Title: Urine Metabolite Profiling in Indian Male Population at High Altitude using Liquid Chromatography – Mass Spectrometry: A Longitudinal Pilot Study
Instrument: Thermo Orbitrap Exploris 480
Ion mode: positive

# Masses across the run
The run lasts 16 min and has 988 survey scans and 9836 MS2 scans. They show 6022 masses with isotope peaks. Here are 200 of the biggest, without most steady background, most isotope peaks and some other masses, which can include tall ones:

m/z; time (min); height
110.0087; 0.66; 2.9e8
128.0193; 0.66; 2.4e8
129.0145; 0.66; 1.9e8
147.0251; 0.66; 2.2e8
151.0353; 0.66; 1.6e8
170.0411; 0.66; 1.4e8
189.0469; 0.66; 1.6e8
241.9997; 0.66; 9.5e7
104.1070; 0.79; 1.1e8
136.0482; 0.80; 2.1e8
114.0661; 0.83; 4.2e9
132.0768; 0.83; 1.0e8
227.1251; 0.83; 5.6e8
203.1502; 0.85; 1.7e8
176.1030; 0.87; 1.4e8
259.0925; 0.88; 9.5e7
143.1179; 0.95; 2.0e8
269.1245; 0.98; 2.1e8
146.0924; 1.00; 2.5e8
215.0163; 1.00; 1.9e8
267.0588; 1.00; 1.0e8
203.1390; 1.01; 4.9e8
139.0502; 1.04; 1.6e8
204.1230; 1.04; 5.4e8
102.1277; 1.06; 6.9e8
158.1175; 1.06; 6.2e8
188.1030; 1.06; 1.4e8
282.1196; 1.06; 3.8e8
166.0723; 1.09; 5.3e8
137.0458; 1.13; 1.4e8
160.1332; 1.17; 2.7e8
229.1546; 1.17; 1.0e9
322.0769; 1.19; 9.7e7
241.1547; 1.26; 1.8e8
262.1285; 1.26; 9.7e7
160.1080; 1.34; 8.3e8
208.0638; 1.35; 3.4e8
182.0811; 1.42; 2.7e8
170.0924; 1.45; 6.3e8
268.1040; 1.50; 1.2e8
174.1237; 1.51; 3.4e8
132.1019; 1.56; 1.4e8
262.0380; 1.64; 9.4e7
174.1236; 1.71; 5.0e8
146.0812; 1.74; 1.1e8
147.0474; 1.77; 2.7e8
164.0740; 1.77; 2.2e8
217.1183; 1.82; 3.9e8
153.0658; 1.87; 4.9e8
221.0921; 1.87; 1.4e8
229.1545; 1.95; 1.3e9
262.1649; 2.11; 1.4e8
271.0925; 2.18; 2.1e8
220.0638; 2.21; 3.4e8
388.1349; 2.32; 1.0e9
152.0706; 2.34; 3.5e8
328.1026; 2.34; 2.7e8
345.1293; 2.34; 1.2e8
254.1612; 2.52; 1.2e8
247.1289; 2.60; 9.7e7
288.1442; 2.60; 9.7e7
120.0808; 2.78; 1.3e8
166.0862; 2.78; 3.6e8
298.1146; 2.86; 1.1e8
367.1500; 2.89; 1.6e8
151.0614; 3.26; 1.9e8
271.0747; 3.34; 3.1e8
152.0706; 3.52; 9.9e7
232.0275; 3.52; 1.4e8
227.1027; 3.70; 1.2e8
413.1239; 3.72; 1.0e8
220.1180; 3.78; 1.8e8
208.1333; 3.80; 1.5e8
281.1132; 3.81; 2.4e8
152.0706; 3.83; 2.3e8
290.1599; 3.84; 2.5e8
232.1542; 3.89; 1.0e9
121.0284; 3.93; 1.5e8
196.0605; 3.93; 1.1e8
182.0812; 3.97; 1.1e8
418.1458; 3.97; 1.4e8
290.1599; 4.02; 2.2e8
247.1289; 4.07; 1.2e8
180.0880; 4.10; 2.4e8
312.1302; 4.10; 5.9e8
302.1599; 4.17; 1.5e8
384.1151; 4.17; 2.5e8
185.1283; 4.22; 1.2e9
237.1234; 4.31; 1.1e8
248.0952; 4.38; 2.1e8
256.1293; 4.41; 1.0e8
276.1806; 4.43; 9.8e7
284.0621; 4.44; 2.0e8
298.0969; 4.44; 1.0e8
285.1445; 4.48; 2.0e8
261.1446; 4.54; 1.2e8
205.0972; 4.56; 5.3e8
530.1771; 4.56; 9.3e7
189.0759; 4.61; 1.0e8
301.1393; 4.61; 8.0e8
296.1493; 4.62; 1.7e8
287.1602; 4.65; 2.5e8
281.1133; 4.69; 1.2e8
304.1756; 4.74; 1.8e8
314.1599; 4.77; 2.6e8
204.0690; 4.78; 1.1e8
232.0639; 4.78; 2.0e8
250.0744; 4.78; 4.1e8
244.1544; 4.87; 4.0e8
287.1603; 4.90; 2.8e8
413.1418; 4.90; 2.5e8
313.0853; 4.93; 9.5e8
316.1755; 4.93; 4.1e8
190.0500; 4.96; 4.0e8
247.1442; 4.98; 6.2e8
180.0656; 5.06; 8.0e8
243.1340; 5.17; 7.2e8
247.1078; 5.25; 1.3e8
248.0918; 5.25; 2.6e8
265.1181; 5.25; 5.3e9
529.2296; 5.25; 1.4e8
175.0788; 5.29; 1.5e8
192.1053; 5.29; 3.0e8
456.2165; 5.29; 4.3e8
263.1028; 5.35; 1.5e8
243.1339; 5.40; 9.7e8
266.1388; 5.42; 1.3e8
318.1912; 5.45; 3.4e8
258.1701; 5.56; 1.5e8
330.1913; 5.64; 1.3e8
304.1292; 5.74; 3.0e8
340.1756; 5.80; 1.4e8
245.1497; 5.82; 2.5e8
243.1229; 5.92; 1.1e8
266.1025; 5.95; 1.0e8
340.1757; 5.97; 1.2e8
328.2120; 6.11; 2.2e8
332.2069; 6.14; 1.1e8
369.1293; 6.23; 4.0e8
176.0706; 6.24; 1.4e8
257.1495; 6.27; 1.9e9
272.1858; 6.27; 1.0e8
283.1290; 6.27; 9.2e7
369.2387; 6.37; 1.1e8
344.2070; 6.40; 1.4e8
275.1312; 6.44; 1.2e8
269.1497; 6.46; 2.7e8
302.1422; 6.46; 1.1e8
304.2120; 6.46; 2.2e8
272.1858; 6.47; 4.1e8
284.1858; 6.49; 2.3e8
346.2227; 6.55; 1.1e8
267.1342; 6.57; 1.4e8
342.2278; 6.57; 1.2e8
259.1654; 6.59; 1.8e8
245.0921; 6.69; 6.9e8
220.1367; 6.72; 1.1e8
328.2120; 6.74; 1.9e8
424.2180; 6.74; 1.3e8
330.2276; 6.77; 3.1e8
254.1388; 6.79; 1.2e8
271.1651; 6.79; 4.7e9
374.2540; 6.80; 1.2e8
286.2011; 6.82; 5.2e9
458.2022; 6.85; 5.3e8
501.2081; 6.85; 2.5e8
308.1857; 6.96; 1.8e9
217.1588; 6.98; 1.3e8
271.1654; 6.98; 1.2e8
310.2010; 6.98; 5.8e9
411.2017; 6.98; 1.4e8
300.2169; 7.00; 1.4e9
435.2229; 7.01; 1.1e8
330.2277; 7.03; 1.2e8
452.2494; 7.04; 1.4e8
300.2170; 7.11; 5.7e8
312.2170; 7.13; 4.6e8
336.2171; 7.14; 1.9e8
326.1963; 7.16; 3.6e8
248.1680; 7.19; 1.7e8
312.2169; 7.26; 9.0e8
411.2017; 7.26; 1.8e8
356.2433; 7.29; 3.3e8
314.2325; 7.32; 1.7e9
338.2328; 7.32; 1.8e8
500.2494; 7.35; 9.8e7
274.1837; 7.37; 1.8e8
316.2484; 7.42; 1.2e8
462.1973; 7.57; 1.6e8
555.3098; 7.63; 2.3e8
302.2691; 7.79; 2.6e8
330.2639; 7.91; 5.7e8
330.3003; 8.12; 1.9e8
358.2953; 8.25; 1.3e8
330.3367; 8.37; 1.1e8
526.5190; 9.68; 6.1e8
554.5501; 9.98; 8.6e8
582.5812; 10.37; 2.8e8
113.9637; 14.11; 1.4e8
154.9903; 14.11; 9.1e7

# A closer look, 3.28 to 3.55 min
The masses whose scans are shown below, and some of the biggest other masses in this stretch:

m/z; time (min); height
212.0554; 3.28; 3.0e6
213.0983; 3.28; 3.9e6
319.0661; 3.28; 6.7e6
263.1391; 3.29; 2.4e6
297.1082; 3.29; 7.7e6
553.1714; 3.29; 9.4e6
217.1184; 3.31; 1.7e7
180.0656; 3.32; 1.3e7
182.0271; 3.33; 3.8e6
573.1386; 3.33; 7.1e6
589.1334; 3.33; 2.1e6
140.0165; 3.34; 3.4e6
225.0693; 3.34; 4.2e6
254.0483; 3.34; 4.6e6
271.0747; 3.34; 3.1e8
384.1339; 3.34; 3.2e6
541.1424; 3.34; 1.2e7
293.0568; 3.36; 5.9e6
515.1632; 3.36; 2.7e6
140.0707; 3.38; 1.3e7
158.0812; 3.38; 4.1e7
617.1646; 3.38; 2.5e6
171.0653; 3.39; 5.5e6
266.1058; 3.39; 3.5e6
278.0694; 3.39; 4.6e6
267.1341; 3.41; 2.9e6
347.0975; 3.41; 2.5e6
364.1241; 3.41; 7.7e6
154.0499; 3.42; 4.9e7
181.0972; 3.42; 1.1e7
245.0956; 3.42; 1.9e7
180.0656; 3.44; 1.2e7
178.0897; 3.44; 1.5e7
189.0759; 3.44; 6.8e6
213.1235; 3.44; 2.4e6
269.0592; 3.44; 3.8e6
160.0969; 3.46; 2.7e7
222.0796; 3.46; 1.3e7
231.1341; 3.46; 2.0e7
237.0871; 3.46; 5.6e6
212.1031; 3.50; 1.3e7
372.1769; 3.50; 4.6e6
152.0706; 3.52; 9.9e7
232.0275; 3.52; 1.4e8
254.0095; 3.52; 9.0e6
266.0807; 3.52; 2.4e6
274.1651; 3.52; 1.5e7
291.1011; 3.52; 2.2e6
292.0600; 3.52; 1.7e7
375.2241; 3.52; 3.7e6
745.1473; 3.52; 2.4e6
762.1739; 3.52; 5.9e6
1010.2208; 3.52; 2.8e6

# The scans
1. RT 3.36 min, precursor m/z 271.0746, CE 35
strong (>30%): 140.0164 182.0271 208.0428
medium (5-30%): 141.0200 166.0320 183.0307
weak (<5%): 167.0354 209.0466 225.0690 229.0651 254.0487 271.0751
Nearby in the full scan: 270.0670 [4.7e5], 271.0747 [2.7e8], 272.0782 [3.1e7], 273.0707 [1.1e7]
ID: Ion formula C11H15N2O4S+; adduct and structure open. Class: Carboxylic acids and derivatives.
Assigned peaks:
  140.0164 C6H6NOS+
  166.0320 C8H8NOS+
  182.0271 C8H8NO2S+ (C3H7NO2 lost)
  208.0428 C10H10NO2S+ (CH5NO2 lost)
  271.0751 precursor

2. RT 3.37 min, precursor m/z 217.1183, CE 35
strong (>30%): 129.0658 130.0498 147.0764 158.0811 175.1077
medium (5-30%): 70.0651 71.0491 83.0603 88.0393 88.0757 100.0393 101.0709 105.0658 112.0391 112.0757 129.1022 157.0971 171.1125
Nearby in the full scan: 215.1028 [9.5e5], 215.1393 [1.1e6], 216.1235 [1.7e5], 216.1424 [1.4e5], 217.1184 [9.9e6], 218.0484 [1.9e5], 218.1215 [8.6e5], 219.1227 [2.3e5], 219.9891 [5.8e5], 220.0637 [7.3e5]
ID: Likely formula C9H16N2O4 ([M+H]+, ion C9H17N2O4+). Class: Carboxylic acids and derivatives.
Assigned peaks:
  70.0651 C4H8N+
  71.0491 C4H7O+
  83.0603 C4H7N2+
  88.0393 C3H6NO2+
  88.0757 C4H10NO+
  100.0393 C4H6NO2+
  101.0709 C4H9N2O+
  105.0658 C3H9N2O2+
  112.0391 C5H6NO2+
  112.0757 C6H10NO+
  129.0658 C5H9N2O2+ (C4H8O2 lost)
  129.1022 C6H13N2O+ (C3H4O3 lost)
  130.0498 C5H8NO3+ (C4H9NO lost)
  147.0764 C5H11N2O3+ (C4H6O lost)
  157.0971 C7H13N2O2+ (C2H4O2 lost)
  158.0811 C7H12NO3+ (C2H5NO lost)
  171.1125 C8H15N2O2+ (CH2O2 lost)
  175.1077 C7H15N2O3+ (C2H2O lost)

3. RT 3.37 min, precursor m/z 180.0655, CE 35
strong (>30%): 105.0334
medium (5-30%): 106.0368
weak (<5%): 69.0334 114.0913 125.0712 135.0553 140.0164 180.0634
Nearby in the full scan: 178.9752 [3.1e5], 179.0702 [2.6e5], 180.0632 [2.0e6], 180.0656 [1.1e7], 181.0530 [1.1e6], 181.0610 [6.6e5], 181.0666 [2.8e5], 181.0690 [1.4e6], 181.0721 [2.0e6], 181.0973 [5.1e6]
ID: Ion formula C9H10NO3+; adduct and structure open.
Assigned peaks:
  105.0334 C7H5O+ (C2H5NO2 lost)
  180.0634 precursor

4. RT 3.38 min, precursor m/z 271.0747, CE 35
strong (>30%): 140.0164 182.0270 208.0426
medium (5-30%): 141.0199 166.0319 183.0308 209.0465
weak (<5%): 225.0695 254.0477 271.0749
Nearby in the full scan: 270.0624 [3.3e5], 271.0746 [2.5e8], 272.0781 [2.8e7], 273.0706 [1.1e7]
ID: Ion formula C11H15N2O4S+; adduct and structure open. Class: Carboxylic acids and derivatives.
Assigned peaks:
  140.0164 C6H6NOS+
  166.0319 C8H8NOS+
  182.0270 C8H8NO2S+ (C3H7NO2 lost)
  208.0426 C10H10NO2S+ (CH5NO2 lost)
  271.0749 precursor

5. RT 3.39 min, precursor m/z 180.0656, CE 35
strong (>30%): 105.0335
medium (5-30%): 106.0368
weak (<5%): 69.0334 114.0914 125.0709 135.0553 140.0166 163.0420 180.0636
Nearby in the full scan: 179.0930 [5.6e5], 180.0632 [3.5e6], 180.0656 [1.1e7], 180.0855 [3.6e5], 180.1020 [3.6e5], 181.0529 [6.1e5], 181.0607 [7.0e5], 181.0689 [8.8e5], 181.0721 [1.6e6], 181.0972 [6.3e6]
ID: Ion formula C9H10NO3+; adduct and structure open. Class: Benzene and substituted derivatives.
Assigned peaks:
  105.0335 C7H5O+ (C2H5NO2 lost)
  180.0636 precursor

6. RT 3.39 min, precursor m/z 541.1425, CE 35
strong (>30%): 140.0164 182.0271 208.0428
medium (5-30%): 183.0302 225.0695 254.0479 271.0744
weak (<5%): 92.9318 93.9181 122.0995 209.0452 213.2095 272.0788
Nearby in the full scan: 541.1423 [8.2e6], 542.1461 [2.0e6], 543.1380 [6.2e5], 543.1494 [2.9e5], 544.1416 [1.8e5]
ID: Comes out with scan 1, and the two masses fit one molecule, C11H14N2O4S, as [M+H]+ there and [2M+H]+ here. The ion is then C22H29N4O8S2+.
Assigned peaks:
  140.0164 C6H6NOS+
  182.0271 C8H8NO2S+
  208.0428 C10H10NO2S+
  254.0479 C11H12NO4S+

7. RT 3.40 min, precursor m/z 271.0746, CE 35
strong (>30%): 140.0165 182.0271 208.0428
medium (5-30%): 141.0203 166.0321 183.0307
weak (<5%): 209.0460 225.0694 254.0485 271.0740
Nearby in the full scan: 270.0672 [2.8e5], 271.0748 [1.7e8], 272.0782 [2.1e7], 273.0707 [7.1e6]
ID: Ion formula C11H15N2O4S+; adduct and structure open. Class: Carboxylic acids and derivatives.
Assigned peaks:
  140.0165 C6H6NOS+
  166.0321 C8H8NOS+
  182.0271 C8H8NO2S+ (C3H7NO2 lost)
  208.0428 C10H10NO2S+ (CH5NO2 lost)
  271.0740 precursor

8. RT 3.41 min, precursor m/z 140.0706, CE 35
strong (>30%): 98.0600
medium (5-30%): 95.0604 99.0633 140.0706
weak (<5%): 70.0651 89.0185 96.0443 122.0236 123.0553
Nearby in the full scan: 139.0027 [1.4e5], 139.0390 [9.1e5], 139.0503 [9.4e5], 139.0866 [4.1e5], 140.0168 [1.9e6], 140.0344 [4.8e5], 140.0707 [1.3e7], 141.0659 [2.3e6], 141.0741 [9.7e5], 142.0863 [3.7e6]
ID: Ion formula C7H10NO2+; adduct and structure open.
Assigned peaks:
  98.0600 C5H8NO+ (C2H2O lost)
  140.0706 precursor
Chance of each structure for C7H11NO3 [M+H-H2O]+:
  2-oxo-1-pyrrolidinepropionate, O=C(O)CCN1CCCC1=O (0.44)
  other (0.56)

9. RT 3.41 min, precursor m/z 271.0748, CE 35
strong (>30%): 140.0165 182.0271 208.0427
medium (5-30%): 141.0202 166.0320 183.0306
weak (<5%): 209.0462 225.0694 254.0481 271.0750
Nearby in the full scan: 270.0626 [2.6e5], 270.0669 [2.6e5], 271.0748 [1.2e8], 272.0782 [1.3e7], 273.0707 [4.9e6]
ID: Ion formula C11H15N2O4S+; adduct and structure open. Class: Carboxylic acids and derivatives.
Assigned peaks:
  140.0165 C6H6NOS+
  166.0320 C8H8NOS+
  182.0271 C8H8NO2S+ (C3H7NO2 lost)
  208.0427 C10H10NO2S+ (CH5NO2 lost)
  271.0750 precursor

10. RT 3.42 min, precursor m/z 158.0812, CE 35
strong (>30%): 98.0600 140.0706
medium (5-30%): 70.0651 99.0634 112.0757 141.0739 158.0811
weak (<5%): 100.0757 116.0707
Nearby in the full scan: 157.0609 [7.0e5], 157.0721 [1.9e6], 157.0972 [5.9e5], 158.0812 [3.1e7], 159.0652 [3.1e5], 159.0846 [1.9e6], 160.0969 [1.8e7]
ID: Ion formula C7H12NO3+; adduct and structure open.
Assigned peaks:
  70.0651 C4H8N+ (C3H4O3 lost)
  98.0600 C5H8NO+ (C2H4O2 lost)
  100.0757 C5H10NO+ (C2H2O2 lost)
  112.0757 C6H10NO+ (CH2O2 lost)
  116.0707 C5H10NO2+ (C2H2O lost)
  140.0706 C7H10NO2+ (H2O lost)
  158.0811 precursor

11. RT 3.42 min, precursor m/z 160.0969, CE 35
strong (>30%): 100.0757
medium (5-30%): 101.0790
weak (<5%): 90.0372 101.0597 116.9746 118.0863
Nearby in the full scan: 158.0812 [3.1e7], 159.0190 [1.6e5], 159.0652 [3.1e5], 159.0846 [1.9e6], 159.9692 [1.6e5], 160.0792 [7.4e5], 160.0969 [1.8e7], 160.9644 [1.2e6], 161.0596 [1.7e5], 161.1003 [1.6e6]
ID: Likely formula C7H13NO3 ([M+H]+, ion C7H14NO3+).
Assigned peaks:
  100.0757 C5H10NO+ (C2H4O2 lost)
Chance of each structure for C7H13NO3 [M+H]+:
  C2:0 N-Acyl 5-aminovaleric acid, CC(=O)NCCCCC(=O)O (0.36)
  other (0.64)

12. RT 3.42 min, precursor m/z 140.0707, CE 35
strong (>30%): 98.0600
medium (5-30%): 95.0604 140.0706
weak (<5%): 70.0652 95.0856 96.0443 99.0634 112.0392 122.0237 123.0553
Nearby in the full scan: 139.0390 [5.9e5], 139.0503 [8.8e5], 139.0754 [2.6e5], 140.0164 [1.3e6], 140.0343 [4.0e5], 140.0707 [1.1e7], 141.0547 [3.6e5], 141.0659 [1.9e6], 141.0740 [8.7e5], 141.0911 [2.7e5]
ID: Comes out with scan 10, which has this ion among its fragments, so it may be a piece formed before the scan. From this scan alone: Ion formula C7H10NO2+; adduct and structure open.
Assigned peaks:
  98.0600 C5H8NO+ (C2H2O lost)
  140.0706 precursor
Chance of each structure for C7H11NO3 [M+H-H2O]+:
  2-oxo-1-pyrrolidinepropionate, O=C(O)CCN1CCCC1=O (0.44)
  other (0.56)

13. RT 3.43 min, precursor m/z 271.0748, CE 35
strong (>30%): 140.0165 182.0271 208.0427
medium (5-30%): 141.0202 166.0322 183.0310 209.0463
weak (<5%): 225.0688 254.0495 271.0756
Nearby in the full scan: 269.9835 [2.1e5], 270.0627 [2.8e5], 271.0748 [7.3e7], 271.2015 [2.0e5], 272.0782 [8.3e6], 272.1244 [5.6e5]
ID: Ion formula C11H15N2O4S+; adduct and structure open.
Assigned peaks:
  140.0165 C6H6NOS+
  166.0322 C8H8NOS+
  182.0271 C8H8NO2S+ (C3H7NO2 lost)
  208.0427 C10H10NO2S+ (CH5NO2 lost)
  271.0756 precursor

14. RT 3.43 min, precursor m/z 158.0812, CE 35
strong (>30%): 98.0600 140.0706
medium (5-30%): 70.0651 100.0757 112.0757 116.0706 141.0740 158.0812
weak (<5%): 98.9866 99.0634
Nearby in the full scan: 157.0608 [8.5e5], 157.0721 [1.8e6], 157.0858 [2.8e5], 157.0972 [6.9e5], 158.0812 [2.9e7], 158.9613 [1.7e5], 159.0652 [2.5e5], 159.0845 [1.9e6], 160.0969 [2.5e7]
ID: Ion formula C7H12NO3+; adduct and structure open.
Assigned peaks:
  70.0651 C4H8N+ (C3H4O3 lost)
  98.0600 C5H8NO+ (C2H4O2 lost)
  100.0757 C5H10NO+ (C2H2O2 lost)
  112.0757 C6H10NO+ (CH2O2 lost)
  116.0706 C5H10NO2+ (C2H2O lost)
  140.0706 C7H10NO2+ (H2O lost)
  158.0812 precursor

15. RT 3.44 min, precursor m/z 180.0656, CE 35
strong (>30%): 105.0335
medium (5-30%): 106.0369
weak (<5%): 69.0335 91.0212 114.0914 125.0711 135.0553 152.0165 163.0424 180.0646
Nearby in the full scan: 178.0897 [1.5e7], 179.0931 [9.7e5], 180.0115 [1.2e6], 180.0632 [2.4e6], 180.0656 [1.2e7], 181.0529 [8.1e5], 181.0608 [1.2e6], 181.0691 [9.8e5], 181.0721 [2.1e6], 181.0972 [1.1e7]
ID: Ion formula C9H10NO3+; adduct and structure open. Class: Benzene and substituted derivatives.
Assigned peaks:
  105.0335 C7H5O+ (C2H5NO2 lost)
  180.0646 precursor

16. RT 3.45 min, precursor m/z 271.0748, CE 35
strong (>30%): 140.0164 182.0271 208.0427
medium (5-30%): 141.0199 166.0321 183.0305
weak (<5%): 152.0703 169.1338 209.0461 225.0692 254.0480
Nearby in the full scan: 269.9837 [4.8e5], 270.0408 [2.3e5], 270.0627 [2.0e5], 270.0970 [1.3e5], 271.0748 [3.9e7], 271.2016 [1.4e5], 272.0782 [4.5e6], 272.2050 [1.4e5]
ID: Ion formula C11H15N2O4S+; adduct and structure open. Class: Carboxylic acids and derivatives.
Assigned peaks:
  140.0164 C6H6NOS+
  166.0321 C8H8NOS+
  182.0271 C8H8NO2S+ (C3H7NO2 lost)
  208.0427 C10H10NO2S+ (CH5NO2 lost)

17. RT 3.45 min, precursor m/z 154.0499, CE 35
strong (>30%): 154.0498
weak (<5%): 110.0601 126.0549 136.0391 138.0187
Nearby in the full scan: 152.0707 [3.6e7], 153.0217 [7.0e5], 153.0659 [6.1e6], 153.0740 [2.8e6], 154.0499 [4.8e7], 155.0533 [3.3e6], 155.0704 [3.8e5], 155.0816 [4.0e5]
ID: Likely formula C7H7NO3 ([M+H]+, ion C7H8NO3+).
Assigned peaks:
  110.0601 C6H8NO+ (CO2 lost)
  126.0549 C6H8NO2+ (CO lost)
  136.0391 C7H6NO2+ (H2O lost)
  138.0187 C6H4NO3+ (CH4 lost)
  154.0498 precursor

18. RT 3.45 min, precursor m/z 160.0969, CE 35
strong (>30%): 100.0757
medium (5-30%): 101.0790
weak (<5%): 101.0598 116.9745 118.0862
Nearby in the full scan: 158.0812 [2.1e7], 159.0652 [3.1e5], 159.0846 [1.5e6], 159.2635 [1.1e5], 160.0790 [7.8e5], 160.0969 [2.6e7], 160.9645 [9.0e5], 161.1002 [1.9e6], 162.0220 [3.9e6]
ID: Likely formula C7H13NO3 ([M+H]+, ion C7H14NO3+).
Assigned peaks:
  100.0757 C5H10NO+ (C2H4O2 lost)
Chance of each structure for C7H13NO3 [M+H]+:
  C2:0 N-Acyl 5-aminovaleric acid, CC(=O)NCCCCC(=O)O (0.36)
  other (0.64)

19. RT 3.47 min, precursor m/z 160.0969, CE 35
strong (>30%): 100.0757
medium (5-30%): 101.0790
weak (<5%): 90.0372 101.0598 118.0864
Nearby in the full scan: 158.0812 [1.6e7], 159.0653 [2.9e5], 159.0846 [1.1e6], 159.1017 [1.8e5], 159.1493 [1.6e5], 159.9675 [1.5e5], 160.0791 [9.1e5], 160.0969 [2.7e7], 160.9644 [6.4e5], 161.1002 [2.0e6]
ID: Likely formula C7H13NO3 ([M+H]+, ion C7H14NO3+).
Assigned peaks:
  100.0757 C5H10NO+ (C2H4O2 lost)
Chance of each structure for C7H13NO3 [M+H]+:
  C2:0 N-Acyl 5-aminovaleric acid, CC(=O)NCCCCC(=O)O (0.36)
  other (0.64)

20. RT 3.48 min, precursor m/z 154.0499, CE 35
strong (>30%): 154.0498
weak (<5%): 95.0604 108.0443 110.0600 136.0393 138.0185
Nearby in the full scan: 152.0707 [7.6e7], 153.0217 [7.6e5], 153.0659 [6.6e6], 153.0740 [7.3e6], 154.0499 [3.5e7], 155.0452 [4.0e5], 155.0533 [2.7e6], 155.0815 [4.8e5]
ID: Likely formula C7H7NO3 ([M+H]+, ion C7H8NO3+).
Assigned peaks:
  108.0443 C6H6NO+ (CH2O2 lost)
  110.0600 C6H8NO+ (CO2 lost)
  136.0393 C7H6NO2+ (H2O lost)
  138.0185 C6H4NO3+ (CH4 lost)
  154.0498 precursor
Chance of each structure for C7H7NO3 [M+H]+:
  5-Aminosalicylic acid, Nc1ccc(O)c(C(=O)O)c1 (0.17)
  other (0.83)

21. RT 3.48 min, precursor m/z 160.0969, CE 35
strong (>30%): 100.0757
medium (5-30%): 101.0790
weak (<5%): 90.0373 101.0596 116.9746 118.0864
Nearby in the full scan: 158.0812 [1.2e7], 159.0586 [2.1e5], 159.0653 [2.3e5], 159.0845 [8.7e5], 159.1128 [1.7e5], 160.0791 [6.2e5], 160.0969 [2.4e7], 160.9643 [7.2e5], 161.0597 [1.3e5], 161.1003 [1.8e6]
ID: Likely formula C7H13NO3 ([M+H]+, ion C7H14NO3+).
Assigned peaks:
  100.0757 C5H10NO+ (C2H4O2 lost)
Chance of each structure for C7H13NO3 [M+H]+:
  C2:0 N-Acyl 5-aminovaleric acid, CC(=O)NCCCCC(=O)O (0.36)
  other (0.64)

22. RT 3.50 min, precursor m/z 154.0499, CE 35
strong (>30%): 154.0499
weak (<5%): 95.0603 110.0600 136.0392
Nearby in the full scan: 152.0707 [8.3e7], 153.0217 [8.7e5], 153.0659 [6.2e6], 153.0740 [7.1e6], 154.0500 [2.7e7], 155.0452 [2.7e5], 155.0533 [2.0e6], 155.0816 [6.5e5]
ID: Ion formula C7H8NO3+; adduct and structure open.
Assigned peaks:
  110.0600 C6H8NO+ (CO2 lost)
  136.0392 C7H6NO2+ (H2O lost)
  154.0499 precursor
Chance of each structure for C7H7NO3 [M+H]+:
  3-Hydroxyanthranilic acid, Nc1c(O)cccc1C(=O)O (0.10)
  4-aminosalicylic acid, Nc1ccc(C(=O)O)c(O)c1 (0.04)
  2-methoxy-4-oxo-1H-pyridine-3-carbaldehyde, COc1[nH]ccc(=O)c1C=O (0.04)
  3-aminosalicylic acid, Nc1cccc(C(=O)O)c1O (0.04)
  3-amino-5-hydroxybenzoic acid, Nc1cc(O)cc(C(=O)O)c1 (0.04)
  other (0.74)

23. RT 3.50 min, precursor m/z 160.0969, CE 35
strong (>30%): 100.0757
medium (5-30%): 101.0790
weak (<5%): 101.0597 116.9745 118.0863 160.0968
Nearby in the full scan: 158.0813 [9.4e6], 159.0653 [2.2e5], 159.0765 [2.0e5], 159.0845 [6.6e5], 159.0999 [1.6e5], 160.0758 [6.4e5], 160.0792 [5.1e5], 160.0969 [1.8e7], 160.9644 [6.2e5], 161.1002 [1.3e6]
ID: Likely formula C7H13NO3 ([M+H]+, ion C7H14NO3+).
Assigned peaks:
  100.0757 C5H10NO+ (C2H4O2 lost)
  160.0968 precursor
Chance of each structure for C7H13NO3 [M+H]+:
  C2:0 N-Acyl 5-aminovaleric acid, CC(=O)NCCCCC(=O)O (0.36)
  other (0.64)

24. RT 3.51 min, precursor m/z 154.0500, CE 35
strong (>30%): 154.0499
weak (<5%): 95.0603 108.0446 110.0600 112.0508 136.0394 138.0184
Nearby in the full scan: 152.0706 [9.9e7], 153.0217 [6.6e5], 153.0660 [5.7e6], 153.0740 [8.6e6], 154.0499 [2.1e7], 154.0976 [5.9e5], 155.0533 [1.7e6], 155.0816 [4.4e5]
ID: Likely formula C7H7NO3 ([M+H]+, ion C7H8NO3+).
Assigned peaks:
  108.0446 C6H6NO+ (CH2O2 lost)
  110.0600 C6H8NO+ (CO2 lost)
  136.0394 C7H6NO2+ (H2O lost)
  138.0184 C6H4NO3+ (CH4 lost)
  154.0499 precursor

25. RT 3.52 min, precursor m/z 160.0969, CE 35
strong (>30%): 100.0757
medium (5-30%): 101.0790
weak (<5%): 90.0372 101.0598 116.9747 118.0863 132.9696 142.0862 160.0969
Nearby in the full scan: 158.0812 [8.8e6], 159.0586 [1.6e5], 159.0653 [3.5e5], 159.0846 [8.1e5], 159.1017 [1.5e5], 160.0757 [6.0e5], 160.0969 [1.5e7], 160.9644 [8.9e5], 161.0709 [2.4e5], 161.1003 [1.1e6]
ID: Likely formula C7H13NO3 ([M+H]+, ion C7H14NO3+).
Assigned peaks:
  100.0757 C5H10NO+ (C2H4O2 lost)
  160.0969 precursor
Chance of each structure for C7H13NO3 [M+H]+:
  C2:0 N-Acyl 5-aminovaleric acid, CC(=O)NCCCCC(=O)O (0.36)
  other (0.64)

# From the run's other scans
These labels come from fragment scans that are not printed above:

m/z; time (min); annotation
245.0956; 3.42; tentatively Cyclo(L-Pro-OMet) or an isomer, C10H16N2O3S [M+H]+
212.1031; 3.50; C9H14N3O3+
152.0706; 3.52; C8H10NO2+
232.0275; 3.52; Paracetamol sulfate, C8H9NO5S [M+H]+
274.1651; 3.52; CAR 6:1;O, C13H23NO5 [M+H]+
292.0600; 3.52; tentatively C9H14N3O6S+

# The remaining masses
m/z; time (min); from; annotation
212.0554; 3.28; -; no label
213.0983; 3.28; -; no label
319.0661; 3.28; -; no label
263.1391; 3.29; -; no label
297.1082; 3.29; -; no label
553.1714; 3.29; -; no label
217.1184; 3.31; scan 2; probably C9H16N2O4 [M+H]+
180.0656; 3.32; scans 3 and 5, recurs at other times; C9H10NO3+ (perhaps background, or a peak's tail)
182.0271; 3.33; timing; probably an in-source fragment of the molecule that gives 271.0747 (C11H14N2O4S)
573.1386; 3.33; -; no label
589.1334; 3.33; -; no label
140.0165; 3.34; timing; probably an in-source fragment of the molecule that gives 271.0747 (C11H14N2O4S)
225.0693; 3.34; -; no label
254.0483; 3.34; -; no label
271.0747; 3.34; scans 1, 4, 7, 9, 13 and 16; C11H15N2O4S+, which with 293.0568, 541.1424, 140.0165 and 182.0271 fits [M+H]+ of C11H14N2O4S
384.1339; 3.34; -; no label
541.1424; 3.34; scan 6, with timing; probably [2M+H]+ of the molecule that gives 271.0747 (C11H14N2O4S)
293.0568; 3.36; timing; probably [M+Na]+ of the molecule that gives 271.0747 (C11H14N2O4S)
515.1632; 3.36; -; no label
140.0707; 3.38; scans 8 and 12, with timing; C7H10NO2+, probably an in-source fragment of the molecule that gives 158.0812 (C7H12NO3+)
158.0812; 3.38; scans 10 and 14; C7H12NO3+
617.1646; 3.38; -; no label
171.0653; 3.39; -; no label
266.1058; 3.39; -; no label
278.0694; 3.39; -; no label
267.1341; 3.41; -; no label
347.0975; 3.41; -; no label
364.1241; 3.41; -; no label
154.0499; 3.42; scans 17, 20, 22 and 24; probably C7H7NO3 [M+H]+
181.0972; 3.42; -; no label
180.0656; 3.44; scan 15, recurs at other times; C9H10NO3+ (perhaps background, or a peak's tail)
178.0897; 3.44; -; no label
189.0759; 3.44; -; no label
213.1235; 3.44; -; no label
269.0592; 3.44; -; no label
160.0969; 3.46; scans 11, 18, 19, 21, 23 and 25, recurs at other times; probably C7H13NO3 [M+H]+ (perhaps background, or a peak's tail)
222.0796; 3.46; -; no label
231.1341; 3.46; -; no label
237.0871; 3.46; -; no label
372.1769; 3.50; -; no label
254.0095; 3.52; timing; probably [M+Na]+ of the molecule that gives 232.0275 (Paracetamol sulfate)
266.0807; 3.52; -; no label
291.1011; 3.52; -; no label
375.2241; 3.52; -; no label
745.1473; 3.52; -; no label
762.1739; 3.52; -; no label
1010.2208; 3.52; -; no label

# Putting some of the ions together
- At 3.34 min, 5 masses probably come from one molecule, C11H14N2O4S: 271.0747 [M+H]+, 293.0568 [M+Na]+, 541.1424 [2M+H]+, 140.0165 fragment and 182.0271 fragment.
- At 3.52 min, 2 masses probably come from one molecule, Paracetamol sulfate (C8H9NO5S): 232.0275 [M+H]+ and 254.0095 [M+Na]+.